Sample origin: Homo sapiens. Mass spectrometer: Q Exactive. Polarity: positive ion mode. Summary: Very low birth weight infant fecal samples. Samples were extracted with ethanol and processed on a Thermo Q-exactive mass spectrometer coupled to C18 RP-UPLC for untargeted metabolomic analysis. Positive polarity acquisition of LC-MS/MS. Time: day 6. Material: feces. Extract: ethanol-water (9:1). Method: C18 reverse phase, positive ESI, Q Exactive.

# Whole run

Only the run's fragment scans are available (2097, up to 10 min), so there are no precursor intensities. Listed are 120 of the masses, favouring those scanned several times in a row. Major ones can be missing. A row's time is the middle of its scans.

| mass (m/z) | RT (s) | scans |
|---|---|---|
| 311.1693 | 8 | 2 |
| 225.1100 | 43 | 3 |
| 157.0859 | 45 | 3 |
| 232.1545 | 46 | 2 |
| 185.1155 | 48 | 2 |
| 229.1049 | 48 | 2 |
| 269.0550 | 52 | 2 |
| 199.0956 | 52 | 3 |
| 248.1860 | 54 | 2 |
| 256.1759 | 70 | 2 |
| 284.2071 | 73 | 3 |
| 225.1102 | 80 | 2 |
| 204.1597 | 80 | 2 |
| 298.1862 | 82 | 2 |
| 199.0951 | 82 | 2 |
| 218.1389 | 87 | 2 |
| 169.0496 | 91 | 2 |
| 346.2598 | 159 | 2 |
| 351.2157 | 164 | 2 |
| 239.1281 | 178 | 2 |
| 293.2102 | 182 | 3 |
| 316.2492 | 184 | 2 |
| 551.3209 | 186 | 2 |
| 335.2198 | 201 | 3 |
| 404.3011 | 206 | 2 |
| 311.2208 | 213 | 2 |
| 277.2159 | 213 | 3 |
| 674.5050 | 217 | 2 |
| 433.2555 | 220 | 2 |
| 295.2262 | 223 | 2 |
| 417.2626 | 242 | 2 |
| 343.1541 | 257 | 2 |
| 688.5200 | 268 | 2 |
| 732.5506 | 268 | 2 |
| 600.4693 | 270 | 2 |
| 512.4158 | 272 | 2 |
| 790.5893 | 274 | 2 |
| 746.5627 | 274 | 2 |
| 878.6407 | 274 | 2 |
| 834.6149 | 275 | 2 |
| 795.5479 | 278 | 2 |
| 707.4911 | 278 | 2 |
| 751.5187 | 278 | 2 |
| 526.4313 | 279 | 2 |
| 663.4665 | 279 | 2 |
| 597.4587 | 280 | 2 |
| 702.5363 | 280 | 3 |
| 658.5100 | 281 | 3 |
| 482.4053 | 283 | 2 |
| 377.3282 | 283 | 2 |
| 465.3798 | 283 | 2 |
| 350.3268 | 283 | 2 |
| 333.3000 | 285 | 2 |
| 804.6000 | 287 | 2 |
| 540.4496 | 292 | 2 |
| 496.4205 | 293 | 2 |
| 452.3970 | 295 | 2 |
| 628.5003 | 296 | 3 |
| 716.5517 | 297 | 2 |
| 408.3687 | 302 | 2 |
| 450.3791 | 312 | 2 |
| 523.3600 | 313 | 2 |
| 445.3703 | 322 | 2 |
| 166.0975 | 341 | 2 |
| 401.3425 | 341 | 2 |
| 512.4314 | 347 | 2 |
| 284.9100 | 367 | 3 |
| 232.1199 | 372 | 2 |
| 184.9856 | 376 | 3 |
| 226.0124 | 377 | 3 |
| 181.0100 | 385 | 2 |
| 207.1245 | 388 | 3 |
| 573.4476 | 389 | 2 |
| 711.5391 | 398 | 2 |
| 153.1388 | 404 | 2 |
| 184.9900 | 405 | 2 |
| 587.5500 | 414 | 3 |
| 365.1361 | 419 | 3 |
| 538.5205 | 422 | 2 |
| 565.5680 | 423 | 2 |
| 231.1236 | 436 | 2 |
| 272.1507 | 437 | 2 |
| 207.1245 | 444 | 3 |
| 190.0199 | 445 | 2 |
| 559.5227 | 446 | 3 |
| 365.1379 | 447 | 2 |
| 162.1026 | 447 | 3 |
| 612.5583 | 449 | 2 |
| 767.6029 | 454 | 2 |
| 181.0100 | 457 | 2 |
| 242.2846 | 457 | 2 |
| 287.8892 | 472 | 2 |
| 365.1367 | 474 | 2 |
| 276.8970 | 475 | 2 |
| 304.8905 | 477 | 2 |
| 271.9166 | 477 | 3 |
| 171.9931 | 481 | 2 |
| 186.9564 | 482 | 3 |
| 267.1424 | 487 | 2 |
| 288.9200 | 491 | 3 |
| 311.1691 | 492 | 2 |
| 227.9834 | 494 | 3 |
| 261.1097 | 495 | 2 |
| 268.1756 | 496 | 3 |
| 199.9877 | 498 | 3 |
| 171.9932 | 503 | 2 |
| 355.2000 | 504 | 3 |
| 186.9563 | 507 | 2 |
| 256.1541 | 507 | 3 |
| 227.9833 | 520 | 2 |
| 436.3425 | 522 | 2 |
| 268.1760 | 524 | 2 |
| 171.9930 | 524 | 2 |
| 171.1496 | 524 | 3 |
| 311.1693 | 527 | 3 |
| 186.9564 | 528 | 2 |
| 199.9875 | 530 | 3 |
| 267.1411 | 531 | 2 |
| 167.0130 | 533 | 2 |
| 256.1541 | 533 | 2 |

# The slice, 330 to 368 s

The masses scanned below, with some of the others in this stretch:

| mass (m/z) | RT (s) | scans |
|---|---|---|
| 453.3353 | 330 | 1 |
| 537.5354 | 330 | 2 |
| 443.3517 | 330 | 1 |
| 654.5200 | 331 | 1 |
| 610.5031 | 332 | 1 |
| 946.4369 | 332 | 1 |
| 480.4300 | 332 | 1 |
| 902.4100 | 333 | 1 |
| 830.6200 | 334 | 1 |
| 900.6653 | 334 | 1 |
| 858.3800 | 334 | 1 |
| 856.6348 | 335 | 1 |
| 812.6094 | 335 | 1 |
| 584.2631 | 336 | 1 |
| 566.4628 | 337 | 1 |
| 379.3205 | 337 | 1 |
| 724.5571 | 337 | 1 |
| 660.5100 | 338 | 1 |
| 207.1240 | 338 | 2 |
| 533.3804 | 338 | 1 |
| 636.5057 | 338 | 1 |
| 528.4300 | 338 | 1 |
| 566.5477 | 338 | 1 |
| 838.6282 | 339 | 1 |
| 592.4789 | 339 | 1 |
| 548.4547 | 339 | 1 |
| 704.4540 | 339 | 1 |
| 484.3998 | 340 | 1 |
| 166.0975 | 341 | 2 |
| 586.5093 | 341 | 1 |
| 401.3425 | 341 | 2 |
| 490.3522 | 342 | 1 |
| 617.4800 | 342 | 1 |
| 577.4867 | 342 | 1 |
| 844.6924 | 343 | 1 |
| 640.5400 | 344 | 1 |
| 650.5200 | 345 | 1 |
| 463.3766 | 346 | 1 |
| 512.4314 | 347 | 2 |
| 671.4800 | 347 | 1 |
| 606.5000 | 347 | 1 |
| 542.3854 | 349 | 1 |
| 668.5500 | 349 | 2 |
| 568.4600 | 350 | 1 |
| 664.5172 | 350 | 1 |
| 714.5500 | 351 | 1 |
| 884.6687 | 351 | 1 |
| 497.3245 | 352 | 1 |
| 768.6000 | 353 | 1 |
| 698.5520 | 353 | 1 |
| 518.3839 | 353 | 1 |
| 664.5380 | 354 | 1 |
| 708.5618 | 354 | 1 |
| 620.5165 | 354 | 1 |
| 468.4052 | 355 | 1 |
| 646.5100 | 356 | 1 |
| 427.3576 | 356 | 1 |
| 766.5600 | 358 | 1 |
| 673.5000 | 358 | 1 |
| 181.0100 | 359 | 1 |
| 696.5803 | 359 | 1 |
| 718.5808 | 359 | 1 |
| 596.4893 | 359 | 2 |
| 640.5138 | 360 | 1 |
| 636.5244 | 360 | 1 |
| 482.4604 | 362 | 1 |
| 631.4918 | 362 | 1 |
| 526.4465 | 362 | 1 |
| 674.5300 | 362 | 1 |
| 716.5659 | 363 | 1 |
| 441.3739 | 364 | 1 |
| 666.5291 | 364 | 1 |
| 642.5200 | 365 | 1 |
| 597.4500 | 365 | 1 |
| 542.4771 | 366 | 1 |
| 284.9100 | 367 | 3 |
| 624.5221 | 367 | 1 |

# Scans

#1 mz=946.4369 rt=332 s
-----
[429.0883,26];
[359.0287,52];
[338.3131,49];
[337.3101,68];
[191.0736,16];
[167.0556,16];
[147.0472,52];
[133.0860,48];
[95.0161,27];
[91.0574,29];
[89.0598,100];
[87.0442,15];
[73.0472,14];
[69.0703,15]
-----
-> Small ions: 89.0598 C4H9O2+, 87.0442 C4H7O2+, 69.0703 C5H9+.

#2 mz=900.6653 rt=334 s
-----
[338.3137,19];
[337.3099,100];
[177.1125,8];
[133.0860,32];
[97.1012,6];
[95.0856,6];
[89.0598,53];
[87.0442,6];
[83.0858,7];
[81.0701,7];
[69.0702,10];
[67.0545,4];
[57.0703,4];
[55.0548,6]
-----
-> Small ions: 97.1012 C7H13+, 95.0856 C7H11+, 89.0598 C4H9O2+, 87.0442 C4H7O2+, 83.0858 C6H11+, 81.0701 C6H9+, 69.0702 C5H9+, 55.0548 C4H7+.

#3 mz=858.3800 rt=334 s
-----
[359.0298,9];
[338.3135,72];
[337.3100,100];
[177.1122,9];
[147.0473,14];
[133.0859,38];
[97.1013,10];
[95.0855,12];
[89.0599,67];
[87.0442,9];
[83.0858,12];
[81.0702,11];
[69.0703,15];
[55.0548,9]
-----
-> Small ions: 97.1013 C7H13+, 95.0855 C7H11+, 89.0599 C4H9O2+, 87.0442 C4H7O2+, 83.0858 C6H11+, 81.0702 C6H9+, 69.0703 C5H9+, 55.0548 C4H7+.

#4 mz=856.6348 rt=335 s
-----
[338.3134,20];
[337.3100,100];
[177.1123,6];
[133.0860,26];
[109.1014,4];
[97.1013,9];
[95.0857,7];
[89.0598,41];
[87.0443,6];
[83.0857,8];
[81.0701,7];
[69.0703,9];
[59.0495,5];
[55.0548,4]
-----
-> Small ions: 97.1013 C7H13+, 95.0857 C7H11+, 89.0598 C4H9O2+, 87.0443 C4H7O2+, 83.0857 C6H11+, 81.0701 C6H9+, 69.0703 C5H9+, 59.0495 C3H7O+.

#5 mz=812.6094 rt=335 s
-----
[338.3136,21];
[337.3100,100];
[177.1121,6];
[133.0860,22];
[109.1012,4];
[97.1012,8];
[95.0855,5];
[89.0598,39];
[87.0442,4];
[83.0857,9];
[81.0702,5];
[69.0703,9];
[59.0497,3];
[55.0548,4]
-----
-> Best ion formula, uncertain: C42H86NO13+. This ion alone may not settle the call. (p = 0.86).
Peaks: 337.3100: C22H41O2+; 177.1121: C8H17O4+; 97.1012: C7H13+; 95.0855: C7H11+; 89.0598: C4H9O2+; 87.0442: C4H7O2+; 83.0857: C6H11+; 81.0702: C6H9+; 69.0703: C5H9+; 55.0548: C4H7+

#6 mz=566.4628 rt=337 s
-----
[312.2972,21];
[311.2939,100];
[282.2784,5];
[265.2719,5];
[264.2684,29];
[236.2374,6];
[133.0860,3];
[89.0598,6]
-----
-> The ion is C30H64NO8+. (p = 0.99). Likely class: Fatty Acyls.
Peaks: 311.2939: C20H39O2+; 282.2784: C18H36NO+; 264.2684: C18H34N+; 236.2374: C16H30N+

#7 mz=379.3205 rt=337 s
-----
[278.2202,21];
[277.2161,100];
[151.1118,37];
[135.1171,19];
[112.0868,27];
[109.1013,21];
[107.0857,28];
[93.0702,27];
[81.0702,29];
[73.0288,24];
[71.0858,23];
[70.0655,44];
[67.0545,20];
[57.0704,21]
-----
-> Small ions: 135.1171 C10H15+, 109.1013 C8H13+, 107.0857 C8H11+, 93.0702 C7H9+, 81.0702 C6H9+, 73.0288 C3H5O2+, 71.0858 C5H11+, 70.0655 C4H8N+, 67.0545 C5H7+, 57.0704 C4H9+.

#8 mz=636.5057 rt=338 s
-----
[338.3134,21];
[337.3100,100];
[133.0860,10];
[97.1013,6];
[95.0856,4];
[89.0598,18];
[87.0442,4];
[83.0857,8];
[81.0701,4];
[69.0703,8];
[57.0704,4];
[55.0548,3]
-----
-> Ion C34H70NO9+, likely [M+NH4]+ of C34H66O9; structure open. (p = 0.97).
Possible structures for C34H66O9 [M+NH4]+ (probability): CCCCCCCCC=CCCCCCCCCCC(=O)OCCOCCOCCOCCOCCOCCOCCO 44%; CC(=CC(=O)OCCOCCOCCOCCOCCOCCOCCO)CCCC(C)CCCC(C)CCCC(C)C (in silico) 7%; none of these 49%
Peaks: 337.3100: C22H41O2+; 97.1013: C7H13+; 95.0856: C7H11+; 83.0857: C6H11+; 69.0703: C5H9+

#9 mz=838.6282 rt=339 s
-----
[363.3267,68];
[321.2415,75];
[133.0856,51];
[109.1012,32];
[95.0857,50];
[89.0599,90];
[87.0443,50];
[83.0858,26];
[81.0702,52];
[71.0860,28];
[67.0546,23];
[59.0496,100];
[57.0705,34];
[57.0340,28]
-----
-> Small ions: 109.1012 C8H13+, 95.0857 C7H11+, 89.0599 C4H9O2+, 87.0443 C4H7O2+, 83.0858 C6H11+, 81.0702 C6H9+, 71.0860 C5H11+, 67.0546 C5H7+, 59.0496 C3H7O+, 57.0705 C4H9+, 57.0340 C3H5O+.

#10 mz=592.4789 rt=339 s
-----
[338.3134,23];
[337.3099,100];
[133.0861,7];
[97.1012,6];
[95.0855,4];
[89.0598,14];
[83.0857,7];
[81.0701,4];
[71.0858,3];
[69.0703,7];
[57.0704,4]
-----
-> Small ions: 97.1012 C7H13+, 89.0598 C4H9O2+, 83.0857 C6H11+, 69.0703 C5H9+.

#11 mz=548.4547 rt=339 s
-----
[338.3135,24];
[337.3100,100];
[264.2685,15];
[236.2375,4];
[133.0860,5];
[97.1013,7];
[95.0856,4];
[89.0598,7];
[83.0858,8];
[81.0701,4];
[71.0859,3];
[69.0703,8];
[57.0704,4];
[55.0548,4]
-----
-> Best ion formula, uncertain: C30H62NO7+. This ion alone may not settle the call. Some main peaks are unassigned, so the spectrum may be mixed.

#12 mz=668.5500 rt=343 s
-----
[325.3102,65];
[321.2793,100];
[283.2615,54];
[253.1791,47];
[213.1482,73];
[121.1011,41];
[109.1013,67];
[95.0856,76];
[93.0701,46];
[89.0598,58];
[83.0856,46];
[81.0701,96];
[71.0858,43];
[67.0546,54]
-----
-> The ion is C39H74NO7+. (p = 0.92).
Peaks: 325.3102: C21H41O2+; 321.2793: C21H37O2+; 253.1791: C15H25O3+; 213.1482: C12H21O3+; 121.1011: C9H13+; 109.1013: C8H13+; 95.0856: C7H11+; 93.0701: C7H9+; 83.0856: C6H11+; 81.0701: C6H9+; 71.0858: C5H11+; 67.0546: C5H7+

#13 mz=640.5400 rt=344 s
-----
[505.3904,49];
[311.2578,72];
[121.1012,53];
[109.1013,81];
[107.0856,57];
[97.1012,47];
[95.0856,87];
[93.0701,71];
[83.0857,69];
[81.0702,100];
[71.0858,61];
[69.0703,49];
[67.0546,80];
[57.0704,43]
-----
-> Best ion formula, uncertain: C34H74NO9+. A better scan would help confirm this. (p = 0.58).
Peaks: 311.2578: C19H35O3+; 121.1012: C9H13+; 109.1013: C8H13+; 107.0856: C8H11+; 97.1012: C7H13+; 95.0856: C7H11+; 93.0701: C7H9+; 83.0857: C6H11+; 81.0702: C6H9+; 71.0858: C5H11+; 69.0703: C5H9+; 67.0546: C5H7+; 57.0704: C4H9+

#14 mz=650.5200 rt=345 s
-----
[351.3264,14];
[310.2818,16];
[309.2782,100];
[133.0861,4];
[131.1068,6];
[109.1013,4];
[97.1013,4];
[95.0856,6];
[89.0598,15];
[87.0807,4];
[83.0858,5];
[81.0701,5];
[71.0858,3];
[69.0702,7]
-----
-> Tentative formulas, best first: C35H72NO9+, score 0.33. Small ions: 95.0856 C7H11+, 89.0598 C4H9O2+, 83.0858 C6H11+, 81.0701 C6H9+, 69.0702 C5H9+.

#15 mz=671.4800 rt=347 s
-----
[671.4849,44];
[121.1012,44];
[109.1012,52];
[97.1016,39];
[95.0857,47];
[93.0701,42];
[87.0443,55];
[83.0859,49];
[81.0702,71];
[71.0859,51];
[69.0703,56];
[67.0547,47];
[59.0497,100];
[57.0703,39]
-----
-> Small ions: 121.1012 C9H13+, 109.1012 C8H13+, 97.1016 C7H13+, 95.0857 C7H11+, 93.0701 C7H9+, 87.0443 C4H7O2+, 83.0859 C6H11+, 81.0702 C6H9+, 71.0859 C5H11+, 69.0703 C5H9+, 67.0547 C5H7+, 59.0497 C3H7O+, 57.0703 C4H9+.

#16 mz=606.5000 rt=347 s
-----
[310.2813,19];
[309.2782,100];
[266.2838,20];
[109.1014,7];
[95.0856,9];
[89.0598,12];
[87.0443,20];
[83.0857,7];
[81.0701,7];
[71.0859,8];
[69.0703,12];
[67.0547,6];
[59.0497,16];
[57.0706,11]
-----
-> Small ions: 109.1014 C8H13+, 95.0856 C7H11+, 89.0598 C4H9O2+, 87.0443 C4H7O2+, 83.0857 C6H11+, 81.0701 C6H9+, 71.0859 C5H11+, 69.0703 C5H9+, 67.0547 C5H7+, 59.0497 C3H7O+, 57.0706 C4H9+.

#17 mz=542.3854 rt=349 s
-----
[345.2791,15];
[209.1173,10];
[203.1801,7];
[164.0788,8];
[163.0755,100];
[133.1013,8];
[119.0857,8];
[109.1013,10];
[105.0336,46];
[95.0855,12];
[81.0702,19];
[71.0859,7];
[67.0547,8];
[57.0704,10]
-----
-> Tentative formulas, best first: C33H52NO5+, score 0.56. Under C33H52NO5+: fragments: 345.2791 C23H37O2+, 209.1173 C12H17O3+, 203.1801 C15H23+, 163.0755 C10H11O2+, 119.0857 C9H11+, 109.1013 C8H13+, 105.0336 C7H5O+, 95.0855 C7H11+, 81.0702 C6H9+, 71.0859 C5H11+, 67.0547 C5H7+, 57.0704 C4H9+.

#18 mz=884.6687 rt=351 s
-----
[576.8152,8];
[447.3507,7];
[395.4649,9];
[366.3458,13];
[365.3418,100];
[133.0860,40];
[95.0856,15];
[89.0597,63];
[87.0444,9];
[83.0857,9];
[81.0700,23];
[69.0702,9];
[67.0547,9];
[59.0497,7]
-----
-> Small ions: 95.0856 C7H11+, 89.0597 C4H9O2+, 87.0444 C4H7O2+, 83.0857 C6H11+, 81.0700 C6H9+, 69.0702 C5H9+, 67.0547 C5H7+, 59.0497 C3H7O+.

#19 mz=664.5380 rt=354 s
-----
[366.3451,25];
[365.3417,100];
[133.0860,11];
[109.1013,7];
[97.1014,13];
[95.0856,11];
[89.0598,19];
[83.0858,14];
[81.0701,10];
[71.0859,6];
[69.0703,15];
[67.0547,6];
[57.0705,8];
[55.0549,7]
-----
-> Tentative formulas, best first: C36H74NO9+, score 0.28. Small ions: 109.1013 C8H13+, 97.1014 C7H13+, 95.0856 C7H11+, 89.0598 C4H9O2+, 83.0858 C6H11+, 81.0701 C6H9+, 71.0859 C5H11+, 69.0703 C5H9+, 67.0547 C5H7+, 57.0705 C4H9+, 55.0549 C4H7+.

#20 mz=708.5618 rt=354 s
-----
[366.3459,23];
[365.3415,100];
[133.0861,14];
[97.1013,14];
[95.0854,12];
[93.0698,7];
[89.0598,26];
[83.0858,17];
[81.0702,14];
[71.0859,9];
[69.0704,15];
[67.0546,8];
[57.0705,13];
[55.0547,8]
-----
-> Small ions: 97.1013 C7H13+, 95.0854 C7H11+, 93.0698 C7H9+, 89.0598 C4H9O2+, 83.0858 C6H11+, 81.0702 C6H9+, 71.0859 C5H11+, 69.0704 C5H9+, 67.0546 C5H7+, 57.0705 C4H9+, 55.0547 C4H7+.

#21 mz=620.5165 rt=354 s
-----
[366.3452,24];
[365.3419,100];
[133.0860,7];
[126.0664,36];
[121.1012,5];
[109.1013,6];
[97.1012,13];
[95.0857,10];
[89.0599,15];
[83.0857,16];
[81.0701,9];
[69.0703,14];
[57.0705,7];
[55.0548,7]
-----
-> Small ions: 121.1012 C9H13+, 109.1013 C8H13+, 97.1012 C7H13+, 95.0857 C7H11+, 89.0599 C4H9O2+, 83.0857 C6H11+, 81.0701 C6H9+, 69.0703 C5H9+, 57.0705 C4H9+, 55.0548 C4H7+.

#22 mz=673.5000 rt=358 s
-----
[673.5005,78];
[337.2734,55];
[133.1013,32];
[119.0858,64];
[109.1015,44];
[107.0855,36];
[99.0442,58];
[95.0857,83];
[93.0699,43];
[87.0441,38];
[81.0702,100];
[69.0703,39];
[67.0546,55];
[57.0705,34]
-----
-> Best ion formula, uncertain: C39H70NaO7+.
Peaks: 673.5005: precursor; 119.0858: C9H11+; 109.1015: C8H13+; 107.0855: C8H11+; 99.0442: C5H7O2+; 95.0857: C7H11+; 93.0699: C7H9+; 87.0441: C4H7O2+; 81.0702: C6H9+; 69.0703: C5H9+; 67.0546: C5H7+; 57.0705: C4H9+

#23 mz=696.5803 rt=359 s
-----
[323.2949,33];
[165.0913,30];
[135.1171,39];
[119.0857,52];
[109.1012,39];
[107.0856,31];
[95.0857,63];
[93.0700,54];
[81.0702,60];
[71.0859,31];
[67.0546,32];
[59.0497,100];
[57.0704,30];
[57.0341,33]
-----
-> Tentative formulas, best first: C41H78NO7+, score 0.18. Small ions: 135.1171 C10H15+, 119.0857 C9H11+, 109.1012 C8H13+, 107.0856 C8H11+, 95.0857 C7H11+, 93.0700 C7H9+, 81.0702 C6H9+, 71.0859 C5H11+, 67.0546 C5H7+, 59.0497 C3H7O+, 57.0704 C4H9+, 57.0341 C3H5O+.

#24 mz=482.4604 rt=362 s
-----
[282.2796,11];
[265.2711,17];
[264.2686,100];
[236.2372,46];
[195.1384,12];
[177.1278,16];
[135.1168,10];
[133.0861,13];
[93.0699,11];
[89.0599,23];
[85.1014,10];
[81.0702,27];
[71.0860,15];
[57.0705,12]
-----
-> Ion C30H60NO3+, likely [M+H]+ of C30H59NO3; structure open. (p = 0.94).
Peaks: 282.2796: C18H36NO+; 264.2686: C18H34N+; 236.2372: C16H30N+; 195.1384: C12H19O2+; 177.1278: C12H17O+; 135.1168: C10H15+; 93.0699: C7H9+; 85.1014: C6H13+; 81.0702: C6H9+; 71.0860: C5H11+; 57.0705: C4H9+

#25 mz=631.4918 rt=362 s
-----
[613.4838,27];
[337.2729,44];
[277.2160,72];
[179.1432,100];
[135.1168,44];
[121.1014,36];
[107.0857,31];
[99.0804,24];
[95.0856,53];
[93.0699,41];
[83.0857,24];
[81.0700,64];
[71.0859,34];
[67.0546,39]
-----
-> The ion is C39H67O6+. (p = 0.97).
Peaks: 613.4838: C39H65O5+; 337.2729: C21H37O3+; 277.2160: C18H29O2+; 179.1432: C12H19O+; 135.1168: C10H15+; 121.1014: C9H13+; 107.0857: C8H11+; 99.0804: C6H11O+; 95.0856: C7H11+; 93.0699: C7H9+; 83.0857: C6H11+; 81.0700: C6H9+; 71.0859: C5H11+; 67.0546: C5H7+

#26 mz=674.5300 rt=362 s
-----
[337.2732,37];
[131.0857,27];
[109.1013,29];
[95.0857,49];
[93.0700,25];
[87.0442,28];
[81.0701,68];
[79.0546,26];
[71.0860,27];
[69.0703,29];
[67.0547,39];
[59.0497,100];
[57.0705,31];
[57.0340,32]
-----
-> Small ions: 131.0857 C10H11+, 109.1013 C8H13+, 95.0857 C7H11+, 93.0700 C7H9+, 87.0442 C4H7O2+, 81.0701 C6H9+, 79.0546 C6H7+, 71.0860 C5H11+, 69.0703 C5H9+, 67.0547 C5H7+, 59.0497 C3H7O+, 57.0705 C4H9+, 57.0340 C3H5O+.

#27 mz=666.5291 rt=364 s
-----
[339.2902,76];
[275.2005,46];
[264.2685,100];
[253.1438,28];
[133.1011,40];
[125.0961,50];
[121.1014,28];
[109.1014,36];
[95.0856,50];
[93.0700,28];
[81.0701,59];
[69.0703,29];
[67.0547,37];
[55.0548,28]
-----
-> The ion is C39H72NO7+. (p = 0.97).
Peaks: 339.2902: C21H39O3+; 275.2005: C18H27O2+; 264.2685: C18H34N+; 253.1438: C14H21O4+; 125.0961: C8H13O+; 121.1014: C9H13+; 109.1014: C8H13+; 95.0856: C7H11+; 93.0700: C7H9+; 81.0701: C6H9+; 69.0703: C5H9+; 67.0547: C5H7+; 55.0548: C4H7+

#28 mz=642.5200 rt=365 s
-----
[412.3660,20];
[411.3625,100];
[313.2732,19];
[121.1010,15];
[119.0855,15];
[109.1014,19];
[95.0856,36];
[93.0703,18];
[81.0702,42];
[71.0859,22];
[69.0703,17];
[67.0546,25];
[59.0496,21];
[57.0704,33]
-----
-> Small ions: 121.1010 C9H13+, 119.0855 C9H11+, 109.1014 C8H13+, 95.0856 C7H11+, 93.0703 C7H9+, 81.0702 C6H9+, 71.0859 C5H11+, 69.0703 C5H9+, 67.0546 C5H7+, 59.0496 C3H7O+, 57.0704 C4H9+.

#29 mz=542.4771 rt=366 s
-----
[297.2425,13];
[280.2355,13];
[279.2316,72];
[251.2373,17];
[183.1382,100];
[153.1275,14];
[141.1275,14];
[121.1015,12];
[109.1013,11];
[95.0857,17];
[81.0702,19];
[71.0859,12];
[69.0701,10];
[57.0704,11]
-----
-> Tentative formulas, best first: C32H64NO5+, score 0.72. The first would be C32H60O5 as [M+NH4]+. Under C32H64NO5+: fragment formulas: 297.2425 C18H33O3+, 279.2316 C18H31O2+, 251.2373 C17H31O+, 183.1382 C11H19O2+, 153.1275 C10H17O+, 141.1275 C9H17O+, 121.1015 C9H13+, 109.1013 C8H13+, 95.0857 C7H11+, 81.0702 C6H9+, 71.0859 C5H11+, 69.0701 C5H9+, 57.0704 C4H9+.

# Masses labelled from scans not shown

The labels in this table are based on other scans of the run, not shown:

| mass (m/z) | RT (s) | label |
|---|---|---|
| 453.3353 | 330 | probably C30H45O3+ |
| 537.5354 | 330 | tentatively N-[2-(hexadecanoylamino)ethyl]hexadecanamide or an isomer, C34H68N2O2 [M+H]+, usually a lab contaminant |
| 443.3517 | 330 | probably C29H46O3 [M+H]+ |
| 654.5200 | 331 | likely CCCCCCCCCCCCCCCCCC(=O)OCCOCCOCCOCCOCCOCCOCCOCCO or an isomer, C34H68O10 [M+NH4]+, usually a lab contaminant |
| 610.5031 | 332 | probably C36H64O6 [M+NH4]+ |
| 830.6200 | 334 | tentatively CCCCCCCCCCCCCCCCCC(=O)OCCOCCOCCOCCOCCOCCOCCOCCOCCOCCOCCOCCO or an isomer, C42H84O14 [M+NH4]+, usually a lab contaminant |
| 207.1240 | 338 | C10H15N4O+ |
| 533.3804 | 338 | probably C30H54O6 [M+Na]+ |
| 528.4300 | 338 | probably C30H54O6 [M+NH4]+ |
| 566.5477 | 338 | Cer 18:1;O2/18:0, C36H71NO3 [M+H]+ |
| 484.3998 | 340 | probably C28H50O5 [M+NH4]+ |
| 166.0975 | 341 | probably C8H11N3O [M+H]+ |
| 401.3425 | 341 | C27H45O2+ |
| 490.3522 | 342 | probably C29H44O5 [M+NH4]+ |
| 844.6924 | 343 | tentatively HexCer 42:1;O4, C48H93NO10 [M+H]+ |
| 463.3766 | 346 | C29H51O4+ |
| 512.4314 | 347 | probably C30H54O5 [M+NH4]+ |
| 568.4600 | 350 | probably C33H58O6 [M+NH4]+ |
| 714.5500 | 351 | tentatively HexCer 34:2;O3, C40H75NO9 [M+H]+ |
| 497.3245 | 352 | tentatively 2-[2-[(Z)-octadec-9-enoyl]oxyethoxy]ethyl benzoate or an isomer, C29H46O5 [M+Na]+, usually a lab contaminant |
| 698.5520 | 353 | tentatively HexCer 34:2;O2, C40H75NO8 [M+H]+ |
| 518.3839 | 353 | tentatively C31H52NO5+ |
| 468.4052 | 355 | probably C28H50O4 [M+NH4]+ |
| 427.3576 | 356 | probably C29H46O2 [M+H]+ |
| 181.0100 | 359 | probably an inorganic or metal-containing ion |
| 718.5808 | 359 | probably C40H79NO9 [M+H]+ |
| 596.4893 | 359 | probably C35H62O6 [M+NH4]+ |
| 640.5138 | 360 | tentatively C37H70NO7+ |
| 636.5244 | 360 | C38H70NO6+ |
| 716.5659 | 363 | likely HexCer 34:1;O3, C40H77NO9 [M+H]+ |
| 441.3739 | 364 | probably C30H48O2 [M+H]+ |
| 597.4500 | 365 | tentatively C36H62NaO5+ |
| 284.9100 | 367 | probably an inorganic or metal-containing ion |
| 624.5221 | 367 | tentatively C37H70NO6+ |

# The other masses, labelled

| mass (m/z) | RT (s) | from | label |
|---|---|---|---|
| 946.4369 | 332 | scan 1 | unlabelled |
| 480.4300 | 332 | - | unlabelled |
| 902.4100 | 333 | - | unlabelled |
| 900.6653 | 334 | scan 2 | unlabelled |
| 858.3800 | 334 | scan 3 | unlabelled |
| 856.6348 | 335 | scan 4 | unlabelled |
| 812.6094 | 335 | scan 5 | tentatively C42H86NO13+ |
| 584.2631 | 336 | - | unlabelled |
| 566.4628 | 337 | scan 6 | C30H64NO8+ |
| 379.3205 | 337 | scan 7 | unlabelled |
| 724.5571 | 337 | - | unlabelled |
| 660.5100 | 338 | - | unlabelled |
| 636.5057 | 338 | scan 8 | probably C34H66O9 [M+NH4]+ |
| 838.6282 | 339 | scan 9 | unlabelled |
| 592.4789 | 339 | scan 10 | unlabelled |
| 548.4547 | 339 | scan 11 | tentatively C30H62NO7+ (the spectrum may be mixed) |
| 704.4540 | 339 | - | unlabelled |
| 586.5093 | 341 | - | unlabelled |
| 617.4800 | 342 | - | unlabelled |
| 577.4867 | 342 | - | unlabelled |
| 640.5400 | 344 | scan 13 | tentatively C34H74NO9+ |
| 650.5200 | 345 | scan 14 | unlabelled |
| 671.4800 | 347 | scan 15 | unlabelled |
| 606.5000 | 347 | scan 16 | unlabelled |
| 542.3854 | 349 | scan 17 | unlabelled |
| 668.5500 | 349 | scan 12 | C39H74NO7+ |
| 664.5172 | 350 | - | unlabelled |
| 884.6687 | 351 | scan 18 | unlabelled |
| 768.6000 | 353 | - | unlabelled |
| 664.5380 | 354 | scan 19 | unlabelled |
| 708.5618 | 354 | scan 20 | unlabelled |
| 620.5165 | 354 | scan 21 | unlabelled |
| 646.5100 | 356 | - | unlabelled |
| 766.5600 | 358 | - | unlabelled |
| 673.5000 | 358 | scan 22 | tentatively C39H70NaO7+ |
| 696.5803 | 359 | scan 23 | unlabelled |
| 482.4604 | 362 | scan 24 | probably C30H59NO3 [M+H]+ |
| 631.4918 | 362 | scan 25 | C39H67O6+ |
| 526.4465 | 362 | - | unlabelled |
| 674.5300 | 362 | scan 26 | unlabelled |
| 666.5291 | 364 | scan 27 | C39H72NO7+ |
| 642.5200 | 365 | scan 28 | unlabelled |
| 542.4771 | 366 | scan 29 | unlabelled |